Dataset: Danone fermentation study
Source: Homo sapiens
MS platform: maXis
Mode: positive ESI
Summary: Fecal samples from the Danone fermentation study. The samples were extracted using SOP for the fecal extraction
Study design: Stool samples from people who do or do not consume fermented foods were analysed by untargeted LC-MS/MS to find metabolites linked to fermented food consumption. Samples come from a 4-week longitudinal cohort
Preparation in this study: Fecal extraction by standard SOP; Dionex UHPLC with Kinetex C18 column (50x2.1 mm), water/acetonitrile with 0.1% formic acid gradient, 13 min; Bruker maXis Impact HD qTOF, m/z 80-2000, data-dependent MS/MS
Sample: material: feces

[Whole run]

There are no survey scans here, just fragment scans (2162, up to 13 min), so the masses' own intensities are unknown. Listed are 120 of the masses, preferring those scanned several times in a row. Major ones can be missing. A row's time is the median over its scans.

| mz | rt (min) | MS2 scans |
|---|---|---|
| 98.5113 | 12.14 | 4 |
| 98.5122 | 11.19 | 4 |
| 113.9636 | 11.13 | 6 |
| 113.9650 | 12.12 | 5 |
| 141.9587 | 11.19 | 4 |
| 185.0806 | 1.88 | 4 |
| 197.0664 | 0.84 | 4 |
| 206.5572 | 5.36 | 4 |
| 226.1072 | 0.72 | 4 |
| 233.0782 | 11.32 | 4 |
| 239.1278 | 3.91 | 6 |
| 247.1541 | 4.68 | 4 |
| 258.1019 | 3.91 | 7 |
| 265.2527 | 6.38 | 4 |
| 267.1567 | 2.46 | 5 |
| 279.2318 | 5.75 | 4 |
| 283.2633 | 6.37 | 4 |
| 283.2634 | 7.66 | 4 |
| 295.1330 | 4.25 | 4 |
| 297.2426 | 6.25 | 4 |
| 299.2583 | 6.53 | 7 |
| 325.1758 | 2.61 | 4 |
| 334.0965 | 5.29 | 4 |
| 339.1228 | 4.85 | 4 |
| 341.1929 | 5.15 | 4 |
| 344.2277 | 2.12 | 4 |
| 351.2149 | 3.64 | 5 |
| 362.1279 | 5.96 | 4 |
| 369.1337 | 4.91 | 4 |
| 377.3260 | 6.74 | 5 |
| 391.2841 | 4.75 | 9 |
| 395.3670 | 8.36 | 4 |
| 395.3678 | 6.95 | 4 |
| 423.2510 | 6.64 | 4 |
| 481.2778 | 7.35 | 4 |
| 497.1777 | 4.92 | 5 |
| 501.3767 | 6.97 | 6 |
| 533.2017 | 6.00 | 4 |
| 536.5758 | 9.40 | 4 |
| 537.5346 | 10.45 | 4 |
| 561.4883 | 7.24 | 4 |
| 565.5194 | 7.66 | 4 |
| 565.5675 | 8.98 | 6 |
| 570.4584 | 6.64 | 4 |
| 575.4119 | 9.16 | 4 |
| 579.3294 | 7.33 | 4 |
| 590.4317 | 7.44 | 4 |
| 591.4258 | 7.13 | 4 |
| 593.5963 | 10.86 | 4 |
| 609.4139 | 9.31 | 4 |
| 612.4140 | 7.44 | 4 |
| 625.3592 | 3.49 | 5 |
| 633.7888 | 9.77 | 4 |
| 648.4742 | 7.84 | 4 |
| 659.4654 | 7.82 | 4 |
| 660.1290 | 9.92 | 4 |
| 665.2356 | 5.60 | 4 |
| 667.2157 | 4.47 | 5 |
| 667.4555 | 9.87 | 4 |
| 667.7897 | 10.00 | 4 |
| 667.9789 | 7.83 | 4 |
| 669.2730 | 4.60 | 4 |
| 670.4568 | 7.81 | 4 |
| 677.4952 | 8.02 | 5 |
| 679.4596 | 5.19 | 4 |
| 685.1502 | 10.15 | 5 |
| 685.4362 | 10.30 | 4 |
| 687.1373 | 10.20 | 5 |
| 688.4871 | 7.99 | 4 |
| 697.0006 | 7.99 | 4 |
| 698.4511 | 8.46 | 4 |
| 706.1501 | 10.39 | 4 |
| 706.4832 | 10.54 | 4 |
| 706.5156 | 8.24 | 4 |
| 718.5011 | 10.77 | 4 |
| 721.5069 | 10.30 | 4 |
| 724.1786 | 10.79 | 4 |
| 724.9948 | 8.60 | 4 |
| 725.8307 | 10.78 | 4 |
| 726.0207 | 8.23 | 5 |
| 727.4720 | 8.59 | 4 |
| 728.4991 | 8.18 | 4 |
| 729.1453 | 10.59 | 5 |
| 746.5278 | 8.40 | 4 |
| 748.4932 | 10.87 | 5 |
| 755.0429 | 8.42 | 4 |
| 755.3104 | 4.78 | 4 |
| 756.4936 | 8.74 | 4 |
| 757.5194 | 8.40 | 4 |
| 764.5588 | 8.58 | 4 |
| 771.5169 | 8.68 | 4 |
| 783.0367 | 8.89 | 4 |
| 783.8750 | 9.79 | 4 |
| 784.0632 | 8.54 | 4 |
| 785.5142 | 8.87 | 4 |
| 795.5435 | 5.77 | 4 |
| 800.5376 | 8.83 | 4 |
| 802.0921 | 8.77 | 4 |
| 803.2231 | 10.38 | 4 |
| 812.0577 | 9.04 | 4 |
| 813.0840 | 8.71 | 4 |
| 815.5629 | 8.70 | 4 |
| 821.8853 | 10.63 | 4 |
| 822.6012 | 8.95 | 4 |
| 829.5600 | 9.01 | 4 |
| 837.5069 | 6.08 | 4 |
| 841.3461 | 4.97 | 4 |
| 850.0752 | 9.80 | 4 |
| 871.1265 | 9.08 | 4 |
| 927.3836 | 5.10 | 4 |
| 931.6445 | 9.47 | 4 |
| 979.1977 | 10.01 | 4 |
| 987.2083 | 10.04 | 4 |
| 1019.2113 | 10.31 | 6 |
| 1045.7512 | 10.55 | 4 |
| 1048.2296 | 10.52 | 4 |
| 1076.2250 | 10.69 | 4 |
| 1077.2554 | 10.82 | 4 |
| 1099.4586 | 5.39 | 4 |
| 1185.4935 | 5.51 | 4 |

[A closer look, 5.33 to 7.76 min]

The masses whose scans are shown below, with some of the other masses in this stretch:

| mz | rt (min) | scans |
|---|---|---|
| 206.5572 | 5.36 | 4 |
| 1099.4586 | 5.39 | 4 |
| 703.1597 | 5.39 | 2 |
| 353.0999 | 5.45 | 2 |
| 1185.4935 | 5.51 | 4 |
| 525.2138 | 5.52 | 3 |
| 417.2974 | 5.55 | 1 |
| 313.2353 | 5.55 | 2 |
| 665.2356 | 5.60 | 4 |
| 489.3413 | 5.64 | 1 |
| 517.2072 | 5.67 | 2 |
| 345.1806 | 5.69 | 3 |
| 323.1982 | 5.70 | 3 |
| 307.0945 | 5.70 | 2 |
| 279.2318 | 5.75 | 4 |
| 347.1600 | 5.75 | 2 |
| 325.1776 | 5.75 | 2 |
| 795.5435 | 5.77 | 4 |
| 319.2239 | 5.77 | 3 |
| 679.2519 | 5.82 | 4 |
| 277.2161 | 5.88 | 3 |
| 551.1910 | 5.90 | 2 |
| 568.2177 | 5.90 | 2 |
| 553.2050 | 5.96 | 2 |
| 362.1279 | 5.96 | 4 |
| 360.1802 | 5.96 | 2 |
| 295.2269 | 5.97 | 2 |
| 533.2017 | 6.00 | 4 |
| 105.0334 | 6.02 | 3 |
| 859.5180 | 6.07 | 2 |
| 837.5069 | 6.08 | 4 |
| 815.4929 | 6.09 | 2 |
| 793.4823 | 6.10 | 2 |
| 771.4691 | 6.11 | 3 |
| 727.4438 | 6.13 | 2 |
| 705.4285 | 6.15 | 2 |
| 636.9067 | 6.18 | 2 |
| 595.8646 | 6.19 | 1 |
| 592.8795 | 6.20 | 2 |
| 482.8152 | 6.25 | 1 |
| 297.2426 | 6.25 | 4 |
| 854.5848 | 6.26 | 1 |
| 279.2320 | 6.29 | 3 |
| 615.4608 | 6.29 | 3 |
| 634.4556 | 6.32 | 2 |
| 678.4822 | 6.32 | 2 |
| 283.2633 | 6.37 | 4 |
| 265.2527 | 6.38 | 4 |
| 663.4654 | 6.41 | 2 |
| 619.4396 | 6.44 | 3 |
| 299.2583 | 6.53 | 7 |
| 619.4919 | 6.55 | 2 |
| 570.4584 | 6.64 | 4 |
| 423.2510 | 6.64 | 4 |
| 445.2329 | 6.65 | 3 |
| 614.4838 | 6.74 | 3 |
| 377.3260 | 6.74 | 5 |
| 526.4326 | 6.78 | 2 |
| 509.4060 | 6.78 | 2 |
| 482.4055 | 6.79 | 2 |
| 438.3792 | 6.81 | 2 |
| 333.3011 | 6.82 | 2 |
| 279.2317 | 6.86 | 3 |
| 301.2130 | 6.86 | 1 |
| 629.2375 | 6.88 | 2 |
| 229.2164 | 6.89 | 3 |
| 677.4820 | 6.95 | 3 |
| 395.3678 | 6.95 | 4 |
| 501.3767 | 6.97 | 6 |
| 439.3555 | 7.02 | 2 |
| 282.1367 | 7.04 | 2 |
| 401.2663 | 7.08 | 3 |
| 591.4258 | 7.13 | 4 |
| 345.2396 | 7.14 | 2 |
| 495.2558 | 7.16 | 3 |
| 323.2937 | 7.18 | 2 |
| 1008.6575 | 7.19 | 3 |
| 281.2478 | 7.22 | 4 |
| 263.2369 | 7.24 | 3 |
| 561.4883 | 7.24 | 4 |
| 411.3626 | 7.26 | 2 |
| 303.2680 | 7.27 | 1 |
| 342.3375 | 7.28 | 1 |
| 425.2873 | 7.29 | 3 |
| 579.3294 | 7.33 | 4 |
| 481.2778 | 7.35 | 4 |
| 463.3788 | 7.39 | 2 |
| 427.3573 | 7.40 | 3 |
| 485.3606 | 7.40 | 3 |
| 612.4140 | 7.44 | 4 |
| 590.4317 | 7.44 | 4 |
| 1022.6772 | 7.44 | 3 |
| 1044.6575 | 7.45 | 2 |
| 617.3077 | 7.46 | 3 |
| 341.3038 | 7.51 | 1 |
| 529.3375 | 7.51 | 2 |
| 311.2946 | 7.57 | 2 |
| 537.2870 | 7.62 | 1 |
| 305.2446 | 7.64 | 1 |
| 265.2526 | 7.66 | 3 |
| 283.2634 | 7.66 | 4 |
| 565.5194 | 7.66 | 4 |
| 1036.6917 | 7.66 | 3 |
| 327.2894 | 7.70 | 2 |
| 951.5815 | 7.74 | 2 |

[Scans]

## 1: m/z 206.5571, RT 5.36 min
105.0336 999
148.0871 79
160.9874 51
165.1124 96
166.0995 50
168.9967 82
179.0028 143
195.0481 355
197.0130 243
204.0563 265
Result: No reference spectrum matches. No formula scored well.

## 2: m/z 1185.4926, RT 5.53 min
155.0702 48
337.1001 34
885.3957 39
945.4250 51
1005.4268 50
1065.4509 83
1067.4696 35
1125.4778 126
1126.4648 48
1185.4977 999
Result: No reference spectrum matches. No formula scored well. Mass differences fit C6H12O6 to 1005.4268. By mass alone: 155.0702 C8H11O3+.

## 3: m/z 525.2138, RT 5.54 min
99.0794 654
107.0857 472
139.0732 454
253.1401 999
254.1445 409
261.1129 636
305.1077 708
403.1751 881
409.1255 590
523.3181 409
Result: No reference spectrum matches. No formula scored well. By mass alone: 107.0857 C8H11+.

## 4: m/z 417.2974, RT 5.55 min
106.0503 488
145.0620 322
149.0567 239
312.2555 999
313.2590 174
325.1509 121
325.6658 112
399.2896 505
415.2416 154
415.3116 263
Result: Ion formula probably C21H41N2O6+. A better scan would help confirm this.

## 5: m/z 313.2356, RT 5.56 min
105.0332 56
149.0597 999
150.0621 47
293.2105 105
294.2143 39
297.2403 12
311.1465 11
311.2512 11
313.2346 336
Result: Ion formula probably C16H34NaO4+. Another ion of the same compound would help confirm this.

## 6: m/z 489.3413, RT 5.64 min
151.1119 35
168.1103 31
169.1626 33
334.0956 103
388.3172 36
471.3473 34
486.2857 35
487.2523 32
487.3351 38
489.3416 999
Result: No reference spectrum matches. No formula scored well. By mass alone: 151.1119 C10H15O+.

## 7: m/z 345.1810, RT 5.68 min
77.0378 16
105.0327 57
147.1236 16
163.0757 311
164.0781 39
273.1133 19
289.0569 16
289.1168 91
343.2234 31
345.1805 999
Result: Likely formula C19H24N2O4 ([M+H]+, ion C19H25N2O4+). Confidence 0.77.

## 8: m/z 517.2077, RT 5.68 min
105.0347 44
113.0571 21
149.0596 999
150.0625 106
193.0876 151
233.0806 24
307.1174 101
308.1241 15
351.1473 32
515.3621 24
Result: Ion formula probably C27H33O10+. A better scan would help confirm this. Confidence 0.76.

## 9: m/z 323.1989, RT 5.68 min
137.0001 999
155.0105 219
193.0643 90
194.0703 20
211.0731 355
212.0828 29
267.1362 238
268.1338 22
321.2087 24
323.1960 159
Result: Fragment formulas: 267.1362 C11H24O5P+, 211.0731 C7H16O5P+, 137.0001 C3H6O4P+. Likely butyl 3-dibutoxyphosphorylpropanoate, CCCCOC(=O)CCP(=O)(OCCCC)OCCCC (C15H31O5P, [M+H]+). Confidence 0.72. Likely class: Organic phosphonic acids and derivatives.
Possible structures for C15H31O5P [M+H]+ (probability):
- 0.72 butyl 3-dibutoxyphosphorylpropanoate, CCCCOC(=O)CCP(=O)(OCCCC)OCCCC
- 0.28 not listed

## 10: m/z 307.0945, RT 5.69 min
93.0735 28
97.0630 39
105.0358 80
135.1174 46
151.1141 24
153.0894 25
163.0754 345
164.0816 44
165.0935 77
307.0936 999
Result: Ion formula probably C17H16NaO4+. A better scan would help confirm this. Confidence 0.84.
Possible structures for C17H16O4 [M+Na]+ (probability):
- 0.19 Flavokawain b, COc1cc(O)c(C(=O)C=Cc2ccccc2)c(OC)c1
- 0.04 Comptonin, COc1c(C)c(O)cc2c1C(=O)CC(c1ccccc1)O2
- 0.04 COc1cc(O)c2c(c1C)OC(c1ccccc1)CC2=O
- 0.03 COc1cc2c(c(O)c1C)C(=O)CC(c1ccccc1)O2
- 0.03 7-hydroxy-5-methoxy-8-methylflavanone, COc1cc(O)c(C)c2c1C(=O)CC(c1ccccc1)O2
- 0.67 not listed

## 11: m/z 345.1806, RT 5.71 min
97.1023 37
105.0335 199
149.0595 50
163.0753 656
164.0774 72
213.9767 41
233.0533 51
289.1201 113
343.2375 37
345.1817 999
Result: Comes out with scan 9, and together they fit one molecule, C15H31O5P, as [M+H]+ there and [M+Na]+ here. From this scan alone: Fragment formulas: 163.0753 C10H11O2+, 105.0335 C7H5O+. Likely formula C19H24N2O4 ([M+H]+, ion C19H25N2O4+). Confidence 0.76.

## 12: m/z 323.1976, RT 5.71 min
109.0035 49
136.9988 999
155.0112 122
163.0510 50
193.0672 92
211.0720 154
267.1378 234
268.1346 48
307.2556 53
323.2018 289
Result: Ion formula probably C15H32O5P+. A better scan would help confirm this. Confidence 0.67.
Possible structures for C15H31O5P [M+H]+ (probability):
- 0.16 (1-dodecoxy-1-oxopropan-2-yl)phosphonic acid, CCCCCCCCCCCCOC(=O)C(C)P(=O)(O)O
- 0.04 butyl 3-dibutoxyphosphorylpropanoate, CCCCOC(=O)CCP(=O)(OCCCC)OCCCC
- 0.03 (3-dodecoxy-3-oxopropyl)phosphonic acid, CCCCCCCCCCCCOC(=O)CCP(=O)(O)O
- 0.03 butyl 3-[bis[(2-methylpropan-2-yl)oxy]phosphoryl]propanoate, CCCCOC(=O)CCP(=O)(OC(C)(C)C)OC(C)(C)C
- 0.74 not listed

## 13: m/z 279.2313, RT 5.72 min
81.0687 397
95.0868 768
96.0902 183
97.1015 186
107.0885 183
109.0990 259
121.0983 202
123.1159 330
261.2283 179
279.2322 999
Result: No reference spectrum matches. No formula scored well. By mass alone: 97.1015 C7H13+.

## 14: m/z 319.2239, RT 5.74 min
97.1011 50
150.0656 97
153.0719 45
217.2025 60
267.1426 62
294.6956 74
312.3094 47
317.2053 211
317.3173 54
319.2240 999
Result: Ion formula probably C18H32NaO3+. A better scan would help confirm this.

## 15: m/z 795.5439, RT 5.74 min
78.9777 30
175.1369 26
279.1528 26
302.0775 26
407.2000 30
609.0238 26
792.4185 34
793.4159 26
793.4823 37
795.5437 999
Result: Ion formula probably C39H80NaO14+. Another ion of the same compound would help confirm this.

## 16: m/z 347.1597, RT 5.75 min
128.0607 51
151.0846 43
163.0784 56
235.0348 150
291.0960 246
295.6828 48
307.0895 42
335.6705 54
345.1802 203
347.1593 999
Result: Fragment formulas: 291.0960 C10H21NaO6P+, 235.0348 C6H13NaO6P+. Ion formula probably C14H29NaO6P+.

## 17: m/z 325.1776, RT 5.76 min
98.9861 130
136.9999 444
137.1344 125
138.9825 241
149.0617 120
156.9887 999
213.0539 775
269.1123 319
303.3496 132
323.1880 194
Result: Ion formula probably C14H30O6P+. A better scan would help confirm this.

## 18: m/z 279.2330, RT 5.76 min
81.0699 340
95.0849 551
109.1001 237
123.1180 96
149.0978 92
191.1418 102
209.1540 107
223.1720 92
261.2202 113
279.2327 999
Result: Ion formula probably C18H31O2+. A better scan would help confirm this. Confidence 0.88.

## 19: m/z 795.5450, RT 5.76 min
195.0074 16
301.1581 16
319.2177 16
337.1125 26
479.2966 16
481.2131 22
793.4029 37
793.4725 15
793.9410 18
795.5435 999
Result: Ion formula probably C39H80NaO14+. Another ion of the same compound would help confirm this.

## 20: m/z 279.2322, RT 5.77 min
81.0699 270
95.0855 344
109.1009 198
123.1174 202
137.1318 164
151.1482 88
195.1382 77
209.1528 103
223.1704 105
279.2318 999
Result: Peaks explained: 95.0855 C7H11+, 81.0699 C6H9+. Likely the lipid FA 18:3 (C18H30O2, [M+H]+). Confidence 0.80.

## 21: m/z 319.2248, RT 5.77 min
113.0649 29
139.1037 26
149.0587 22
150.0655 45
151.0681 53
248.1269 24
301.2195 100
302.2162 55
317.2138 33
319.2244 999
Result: Ion formula probably C18H32NaO3+. A better scan would help confirm this.

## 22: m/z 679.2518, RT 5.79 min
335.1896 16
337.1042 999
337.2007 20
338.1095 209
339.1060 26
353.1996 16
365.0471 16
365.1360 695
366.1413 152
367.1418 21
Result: Ion formula probably C38H40NaO10+. Another ion of the same compound would help confirm this. Confidence 0.60.

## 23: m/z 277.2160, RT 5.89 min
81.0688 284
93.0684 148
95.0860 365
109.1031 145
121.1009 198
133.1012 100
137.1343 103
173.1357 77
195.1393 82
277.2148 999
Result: Ion formula C18H29O2+; adduct and structure open.

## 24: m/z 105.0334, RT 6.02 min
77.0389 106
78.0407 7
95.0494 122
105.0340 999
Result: Ion formula C7H5O+; adduct and structure open. A better scan would help confirm this.

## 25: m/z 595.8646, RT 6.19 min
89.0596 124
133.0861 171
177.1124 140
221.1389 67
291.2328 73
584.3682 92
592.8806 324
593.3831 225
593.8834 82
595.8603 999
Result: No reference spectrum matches. No formula scored well. By mass alone: 133.0861 C6H13O3+, 89.0596 C4H9O2+. Often a marker: 133.0861 (polyethylene glycol unit), 89.0596 (polyethylene glycol unit); isomers are possible.

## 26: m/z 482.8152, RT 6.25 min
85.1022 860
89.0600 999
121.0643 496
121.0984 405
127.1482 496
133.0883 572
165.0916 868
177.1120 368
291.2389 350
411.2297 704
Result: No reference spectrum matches. No formula scored well. By mass alone: 127.1482 C9H19+, 121.0643 C8H9O+, 89.0600 C4H9O2+. Often a marker: 89.0600 (polyethylene glycol unit); isomers are possible.

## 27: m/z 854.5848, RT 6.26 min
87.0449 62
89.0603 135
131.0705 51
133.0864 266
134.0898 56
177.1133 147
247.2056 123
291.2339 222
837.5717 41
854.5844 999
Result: Fragments: 247.2056 C17H27O+, 133.0864 C6H13O3+, 131.0705 C6H11O3+, 89.0603 C4H9O2+, 87.0449 C4H7O2+. Likely formula C43H80O15 ([M+NH4]+, ion C43H84NO15+). Confidence 0.74.
Possible structures for C43H80O15 [M+NH4]+ (probability):
- 0.39 CCCCCCCCCc1ccc(OCCOCCOCCOCCOCCOCCOCCOCCOCCOCCOCCOCCOCCOCCO)cc1
- 0.61 not listed

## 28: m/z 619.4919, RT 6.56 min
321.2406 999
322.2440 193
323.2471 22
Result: Ion formula probably C36H68NaO6+. Confidence 0.82.

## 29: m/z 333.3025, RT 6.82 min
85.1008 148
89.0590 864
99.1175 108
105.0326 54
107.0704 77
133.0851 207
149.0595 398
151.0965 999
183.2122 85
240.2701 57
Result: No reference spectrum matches. No formula scored well. By mass alone: 107.0704 C4H11O3+, 85.1008 C6H13+.

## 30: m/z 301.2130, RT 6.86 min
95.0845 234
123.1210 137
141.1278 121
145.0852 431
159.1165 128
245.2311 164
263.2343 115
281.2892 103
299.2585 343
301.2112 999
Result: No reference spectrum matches. No formula scored well. By mass alone: 141.1278 C9H17O+.

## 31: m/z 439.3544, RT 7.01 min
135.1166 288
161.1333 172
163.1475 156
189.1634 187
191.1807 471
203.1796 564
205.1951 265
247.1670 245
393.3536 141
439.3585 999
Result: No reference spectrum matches. No formula scored well. By mass alone: 163.1475 C12H19+, 135.1166 C10H15+.

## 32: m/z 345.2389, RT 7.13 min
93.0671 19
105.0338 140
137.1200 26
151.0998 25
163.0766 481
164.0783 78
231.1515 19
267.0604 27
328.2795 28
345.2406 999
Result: Ion formula probably C20H34NaO3+. A better scan would help confirm this.

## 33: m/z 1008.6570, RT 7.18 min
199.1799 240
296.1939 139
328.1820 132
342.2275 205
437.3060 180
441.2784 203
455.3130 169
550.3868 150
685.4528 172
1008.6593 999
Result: Fragment formulas: 441.2784 C31H37O2+, 437.3060 C29H41O3+, 199.1799 C11H23N2O+. Likely formula C51H89N7O13 ([M+H]+, ion C51H90N7O13+). Confidence 0.74. Likely class: Peptidomimetics.

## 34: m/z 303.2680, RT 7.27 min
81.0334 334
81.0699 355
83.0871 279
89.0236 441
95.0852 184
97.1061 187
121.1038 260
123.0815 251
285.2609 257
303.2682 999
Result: Peaks explained: 95.0852 C7H11+, 81.0699 C6H9+, 81.0334 C5H5O+. Ion formula probably C21H35O+.

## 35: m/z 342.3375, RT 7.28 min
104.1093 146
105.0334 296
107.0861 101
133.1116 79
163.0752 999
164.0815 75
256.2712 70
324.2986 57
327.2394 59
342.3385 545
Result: Ion formula C21H44NO2+; adduct and structure open. A better scan would help confirm this.

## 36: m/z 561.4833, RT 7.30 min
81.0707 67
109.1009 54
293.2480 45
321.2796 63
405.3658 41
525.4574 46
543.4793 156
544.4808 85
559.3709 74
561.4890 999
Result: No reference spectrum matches. No formula scored well. By mass alone: 109.1009 C8H13+.

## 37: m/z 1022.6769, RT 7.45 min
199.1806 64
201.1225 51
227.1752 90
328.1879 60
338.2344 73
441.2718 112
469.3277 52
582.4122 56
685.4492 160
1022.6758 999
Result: Fragments: 338.2344 C20H28N5+, 227.1752 C12H23N2O2+, 199.1806 C11H23N2O+. Likely formula C52H91N7O13 ([M+H]+, ion C52H92N7O13+). Confidence 0.96. Likely class: Peptidomimetics.
Possible structures for C52H91N7O13 [M+H]+ (probability):
- 0.09 Surfactin B, CC(C)CCCCCCCCC1CC(=O)NC(CCC(=O)O)C(=O)NC(CC(C)C)C(=O)NC(CC(C)C)C(=O)NC(C(C)C)C(=O)NC(CC(=O)O)C(=O)NC(CC(C)C)C(=O)NC(CC(C)C)C(=O)O1
- 0.05 CCC(C)C1NC(=O)C(CC(C)C)NC(=O)C(CC(=O)O)NC(=O)C(C(C)C)NC(=O)C(CC(C)C)NC(=O)C(CC(C)C)NC(=O)C(CCC(=O)O)NC(=O)CC(CCCCCCCCC(C)C)OC1=O
- 0.05 Surfactin, CCCCCCCCCCCC1CC(=O)NC(CCC(=O)O)C(=O)NC(CC(C)C)C(=O)NC(CC(C)C)C(=O)NC(C(C)C)C(=O)NC(CC(=O)O)C(=O)NC(CC(C)C)C(=O)NC(CC(C)C)C(=O)O1
- 0.81 not listed

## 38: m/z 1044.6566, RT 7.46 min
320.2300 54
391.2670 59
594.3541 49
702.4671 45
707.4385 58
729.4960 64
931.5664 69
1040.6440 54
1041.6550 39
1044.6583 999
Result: Comes out with scan 37, and the two masses fit one molecule, C52H91N7O13, as [M+H]+ there and [M+Na]+ here. [M+Na]+ of C52H91N7O13; probably Surfactin B, CC(C)CCCCCCCCC1CC(=O)NC(CCC(=O)O)C(=O)NC(CC(C)C)C(=O)NC(CC(C)C)C(=O)NC(C(C)C)C(=O)NC(CC(=O)O)C(=O)NC(CC(C)C)C(=O)NC(CC(C)C)C(=O)O1 or a near isomer. Confidence 0.83. Likely class: Peptidomimetics.
Possible structures for C52H91N7O13 [M+Na]+ (probability):
- 0.18 Surfactin B, CC(C)CCCCCCCCC1CC(=O)NC(CCC(=O)O)C(=O)NC(CC(C)C)C(=O)NC(CC(C)C)C(=O)NC(C(C)C)C(=O)NC(CC(=O)O)C(=O)NC(CC(C)C)C(=O)NC(CC(C)C)C(=O)O1
- 0.13 CCC(C)C1NC(=O)C(CC(C)C)NC(=O)C(CC(=O)O)NC(=O)C(C(C)C)NC(=O)C(CC(C)C)NC(=O)C(CC(C)C)NC(=O)C(CCC(=O)O)NC(=O)CC(CCCCCCCCC(C)C)OC1=O
- 0.09 Surfactin, CCCCCCCCCCCC1CC(=O)NC(CCC(=O)O)C(=O)NC(CC(C)C)C(=O)NC(CC(C)C)C(=O)NC(C(C)C)C(=O)NC(CC(=O)O)C(=O)NC(CC(C)C)C(=O)NC(CC(C)C)C(=O)O1
- 0.09 CCC(C)CCCCCCCC1CC(=O)NC(CCC(=O)O)C(=O)NC(CC(C)C)C(=O)NC(CC(C)C)C(=O)NC(C(C)C)C(=O)NC(CC(=O)O)C(=O)NC(CC(C)C)C(=O)NC(CC(C)C)C(=O)O1
- 0.04 CCCC1NC(=O)C(CC(=O)O)NC(=O)C(C(C)C)NC(=O)C(CC(C)C)NC(=O)C(CC(C)C)NC(=O)C(CCC(=O)O)NC(=O)CC(CCCCCCCCCC(C)C)OC(=O)C(CC(C)C)NC1=O
- 0.47 not listed

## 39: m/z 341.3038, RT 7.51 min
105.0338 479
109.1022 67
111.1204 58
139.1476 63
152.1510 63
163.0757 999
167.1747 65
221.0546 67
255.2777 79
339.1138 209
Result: Ion formula C21H41O3+; adduct and structure open. A better scan would help confirm this.

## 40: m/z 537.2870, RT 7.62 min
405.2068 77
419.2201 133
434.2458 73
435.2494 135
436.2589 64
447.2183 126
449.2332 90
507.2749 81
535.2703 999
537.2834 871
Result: Ion formula C33H37N4O3+; adduct and structure open. A better scan would help confirm this.

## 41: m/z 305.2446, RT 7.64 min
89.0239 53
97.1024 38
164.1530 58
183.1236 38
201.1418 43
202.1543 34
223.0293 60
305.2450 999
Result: Ion formula C18H34NaO2+; adduct and structure open. Another ion of the same compound would help confirm this.

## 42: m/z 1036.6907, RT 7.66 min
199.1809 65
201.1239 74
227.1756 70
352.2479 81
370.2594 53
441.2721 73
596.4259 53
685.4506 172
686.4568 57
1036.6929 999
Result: Likely formula C53H93N7O13 ([M+H]+, ion C53H94N7O13+). Confidence 0.97.
Possible structures for C53H93N7O13 [M+H]+ (probability):
- 0.11 Surfactin C, CC(C)CCCCCCCCCC1CC(O)=NC(CCC(=O)O)C(O)=NC(CC(C)C)C(O)=NC(CC(C)C)C(O)=NC(C(C)C)C(O)=NC(CC(=O)O)C(O)=NC(CC(C)C)C(O)=NC(CC(C)C)C(=O)O1
- 0.11 CCCCCCCCCCCCC1CC(=O)NC(CCC(=O)O)C(=O)NC(CC(C)C)C(=O)NC(CC(C)C)C(=O)NC(C(C)C)C(=O)NC(CC(=O)O)C(=O)NC(CC(C)C)C(=O)NC(CC(C)C)C(=O)O1
- 0.06 CCC(C)CCCCCCCCC1CC(O)=NC(CCC(=O)O)C(O)=NC(CC(C)C)C(O)=NC(CC(C)C)C(O)=NC(C(C)C)C(O)=NC(CC(=O)O)C(O)=NC(CC(C)C)C(O)=NC(CC(C)C)C(=O)O1
- 0.04 CC(C)CCCCCCCCCCC1OC(=O)C(CC(C)C)NC(=O)C(CC(C)C)NC(=O)C(CC(=O)O)NC(=O)C(C(C)C)NC(=O)C(CC(C)C)NC(=O)C(CC(C)C)NC(=O)C(CCC(=O)O)NC1=O
- 0.68 not listed

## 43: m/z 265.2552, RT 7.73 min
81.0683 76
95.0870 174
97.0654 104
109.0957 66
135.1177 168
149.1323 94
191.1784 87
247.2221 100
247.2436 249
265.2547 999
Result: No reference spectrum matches. No formula scored well. Mass differences fit H2O to 247.2436.

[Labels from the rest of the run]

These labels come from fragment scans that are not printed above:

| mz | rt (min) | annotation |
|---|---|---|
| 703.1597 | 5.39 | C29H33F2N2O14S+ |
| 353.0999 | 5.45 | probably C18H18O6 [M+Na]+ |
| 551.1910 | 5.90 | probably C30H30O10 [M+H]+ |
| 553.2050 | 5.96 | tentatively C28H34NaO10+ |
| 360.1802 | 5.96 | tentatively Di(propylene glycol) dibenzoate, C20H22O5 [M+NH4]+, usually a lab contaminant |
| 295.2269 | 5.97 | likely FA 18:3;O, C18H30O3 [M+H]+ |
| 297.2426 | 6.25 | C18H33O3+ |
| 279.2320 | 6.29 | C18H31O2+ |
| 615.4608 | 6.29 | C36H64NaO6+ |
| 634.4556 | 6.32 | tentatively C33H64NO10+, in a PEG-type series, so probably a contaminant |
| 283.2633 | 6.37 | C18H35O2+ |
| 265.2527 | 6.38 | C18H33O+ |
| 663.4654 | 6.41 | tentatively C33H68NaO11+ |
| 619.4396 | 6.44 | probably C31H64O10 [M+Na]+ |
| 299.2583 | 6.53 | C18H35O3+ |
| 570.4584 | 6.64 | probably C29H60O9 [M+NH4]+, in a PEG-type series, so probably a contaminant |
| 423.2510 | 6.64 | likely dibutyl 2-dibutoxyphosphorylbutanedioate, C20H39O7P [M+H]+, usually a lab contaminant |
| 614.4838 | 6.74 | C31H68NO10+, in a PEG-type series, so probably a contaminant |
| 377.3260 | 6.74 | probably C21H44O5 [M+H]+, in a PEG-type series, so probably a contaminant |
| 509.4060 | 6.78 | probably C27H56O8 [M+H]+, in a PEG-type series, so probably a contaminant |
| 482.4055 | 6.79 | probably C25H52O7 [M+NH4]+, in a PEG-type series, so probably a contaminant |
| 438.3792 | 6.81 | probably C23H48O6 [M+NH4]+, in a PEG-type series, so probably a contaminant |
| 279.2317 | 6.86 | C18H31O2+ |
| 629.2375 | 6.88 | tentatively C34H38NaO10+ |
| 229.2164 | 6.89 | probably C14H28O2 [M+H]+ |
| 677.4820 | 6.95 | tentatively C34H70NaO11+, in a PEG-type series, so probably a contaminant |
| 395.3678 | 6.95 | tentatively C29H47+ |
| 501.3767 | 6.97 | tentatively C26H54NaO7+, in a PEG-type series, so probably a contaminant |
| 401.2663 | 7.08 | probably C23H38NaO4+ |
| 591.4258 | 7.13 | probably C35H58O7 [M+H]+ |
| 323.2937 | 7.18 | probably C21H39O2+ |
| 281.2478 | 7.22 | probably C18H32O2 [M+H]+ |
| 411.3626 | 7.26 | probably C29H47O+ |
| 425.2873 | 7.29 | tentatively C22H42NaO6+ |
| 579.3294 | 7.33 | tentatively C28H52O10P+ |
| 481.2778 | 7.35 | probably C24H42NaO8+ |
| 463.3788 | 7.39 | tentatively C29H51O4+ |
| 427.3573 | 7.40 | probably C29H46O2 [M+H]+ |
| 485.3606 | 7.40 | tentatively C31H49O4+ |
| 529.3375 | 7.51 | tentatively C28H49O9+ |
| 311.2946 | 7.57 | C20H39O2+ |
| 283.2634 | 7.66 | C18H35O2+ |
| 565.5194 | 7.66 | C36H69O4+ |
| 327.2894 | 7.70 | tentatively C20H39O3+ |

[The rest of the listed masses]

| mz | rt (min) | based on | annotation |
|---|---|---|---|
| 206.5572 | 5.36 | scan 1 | unknown |
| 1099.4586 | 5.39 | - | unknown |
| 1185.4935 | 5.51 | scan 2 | unknown |
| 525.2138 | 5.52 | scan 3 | unknown |
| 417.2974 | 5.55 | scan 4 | tentatively C21H41N2O6+ |
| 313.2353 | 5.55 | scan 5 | tentatively C16H34NaO4+ |
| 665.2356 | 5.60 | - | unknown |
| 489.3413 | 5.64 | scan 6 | unknown |
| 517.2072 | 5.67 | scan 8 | tentatively C27H33O10+ |
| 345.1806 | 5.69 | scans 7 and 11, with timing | probably C19H24N2O4 [M+H]+, though it may just be [M+Na]+ of the molecule that gives 323.1982 (likely butyl 3-dibutoxyphosphorylpropanoate), usually a lab contaminant |
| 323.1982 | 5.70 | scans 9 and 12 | likely butyl 3-dibutoxyphosphorylpropanoate, C15H31O5P [M+H]+, usually a lab contaminant |
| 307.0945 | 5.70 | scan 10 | tentatively C17H16NaO4+ |
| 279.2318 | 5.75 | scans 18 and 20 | likely FA 18:3, C18H30O2 [M+H]+ |
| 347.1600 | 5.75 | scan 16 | tentatively C14H29NaO6P+ |
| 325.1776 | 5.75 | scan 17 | tentatively C14H30O6P+ |
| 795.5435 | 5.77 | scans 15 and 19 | tentatively C39H80NaO14+ |
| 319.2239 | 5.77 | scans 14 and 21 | tentatively C18H32NaO3+ |
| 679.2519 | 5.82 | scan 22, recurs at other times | tentatively C38H40NaO10+ (perhaps background, or a peak's tail) |
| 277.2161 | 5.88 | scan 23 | probably C18H29O2+ |
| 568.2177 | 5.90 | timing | probably [M+NH4]+ of the molecule that gives 551.1910 (C30H30O10) |
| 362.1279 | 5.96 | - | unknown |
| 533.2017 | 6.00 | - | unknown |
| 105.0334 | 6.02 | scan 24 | probably C7H5O+ |
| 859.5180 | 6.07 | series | likely an ethoxylated polymer, one of a series 44.026 Da apart in neutral mass |
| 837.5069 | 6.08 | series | likely an ethoxylated polymer, one of a series 44.026 Da apart in neutral mass |
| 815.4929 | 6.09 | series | likely an ethoxylated polymer, one of a series 44.026 Da apart in neutral mass |
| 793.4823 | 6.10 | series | likely an ethoxylated polymer, one of a series 44.026 Da apart in neutral mass |
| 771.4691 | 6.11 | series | likely an ethoxylated polymer, one of a series 44.026 Da apart in neutral mass |
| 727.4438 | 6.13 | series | likely an ethoxylated polymer, one of a series 44.026 Da apart in neutral mass |
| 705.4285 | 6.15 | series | likely an ethoxylated polymer, one of a series 44.026 Da apart in neutral mass |
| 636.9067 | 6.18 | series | likely an ethoxylated polymer, one of a series 44.026 Da apart in neutral mass |
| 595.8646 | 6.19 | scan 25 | unknown |
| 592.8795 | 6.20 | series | likely an ethoxylated polymer, one of a series 44.026 Da apart in neutral mass |
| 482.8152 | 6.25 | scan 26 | unknown |
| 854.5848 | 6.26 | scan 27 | probably C43H80O15 [M+NH4]+ |
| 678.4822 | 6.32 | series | likely an ethoxylated polymer, one of a series 44.026 Da apart in neutral mass |
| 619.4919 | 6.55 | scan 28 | tentatively C36H68NaO6+ |
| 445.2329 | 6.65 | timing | probably [M+Na]+ of the molecule that gives 423.2510 (likely dibutyl 2-dibutoxyphosphorylbutanedioate), usually a lab contaminant |
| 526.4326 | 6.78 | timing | probably [M+NH4]+ of the molecule that gives 509.4060 (C27H56O8), in a PEG-type series, so probably a contaminant |
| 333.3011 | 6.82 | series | likely an ethoxylated polymer, one of a series 44.026 Da apart in neutral mass |
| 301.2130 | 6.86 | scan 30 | unknown |
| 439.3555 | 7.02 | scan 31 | unknown |
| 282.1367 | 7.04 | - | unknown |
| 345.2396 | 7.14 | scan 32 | tentatively C20H34NaO3+ |
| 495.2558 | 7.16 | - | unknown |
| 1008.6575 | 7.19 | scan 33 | probably C51H89N7O13 [M+H]+ |
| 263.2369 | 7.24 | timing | probably [M+H-H2O]+ of the molecule that gives 281.2478 (C18H32O2) |
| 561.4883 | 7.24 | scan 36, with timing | probably [2M+H]+ of the molecule that gives 281.2478 (C18H32O2) |
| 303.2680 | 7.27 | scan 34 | tentatively C21H35O+ |
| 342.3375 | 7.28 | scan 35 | probably C21H44NO2+ |
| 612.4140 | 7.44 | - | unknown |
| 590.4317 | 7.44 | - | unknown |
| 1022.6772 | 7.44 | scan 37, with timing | probably [M+H]+ of the molecule that gives 1044.6575 (likely Surfactin B or an isomer) |
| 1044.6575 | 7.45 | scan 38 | likely Surfactin B or an isomer, C52H91N7O13 [M+Na]+ |
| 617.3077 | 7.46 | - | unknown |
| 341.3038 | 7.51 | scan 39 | probably C21H41O3+ |
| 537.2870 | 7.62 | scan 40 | probably C33H37N4O3+ |
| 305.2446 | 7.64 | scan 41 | probably C18H34NaO2+ |
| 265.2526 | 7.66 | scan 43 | unknown |
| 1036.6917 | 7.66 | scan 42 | probably C53H93N7O13 [M+H]+ |
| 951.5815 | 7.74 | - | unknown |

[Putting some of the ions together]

- At 5.90 min, 2 masses probably come from one molecule, C30H30O10: 551.1910 [M+H]+ and 568.2177 [M+NH4]+.
- At 6.64 min, 2 masses probably come from one molecule, likely dibutyl 2-dibutoxyphosphorylbutanedioate (C20H39O7P), usually a lab contaminant: 423.2510 [M+H]+ and 445.2329 [M+Na]+.
- At 6.78 min, 2 masses probably come from one molecule, C27H56O8, in a PEG-type series, so probably a contaminant: 509.4060 [M+H]+ and 526.4326 [M+NH4]+.
- At 7.22 min, 3 masses probably come from one molecule, C18H32O2: 281.2478 [M+H]+, 263.2369 [M+H-H2O]+ and 561.4883 [2M+H]+.
- At 7.45 min, 2 masses probably come from one molecule, likely Surfactin B or an isomer (C52H91N7O13): 1044.6575 [M+Na]+ and 1022.6772 [M+H]+.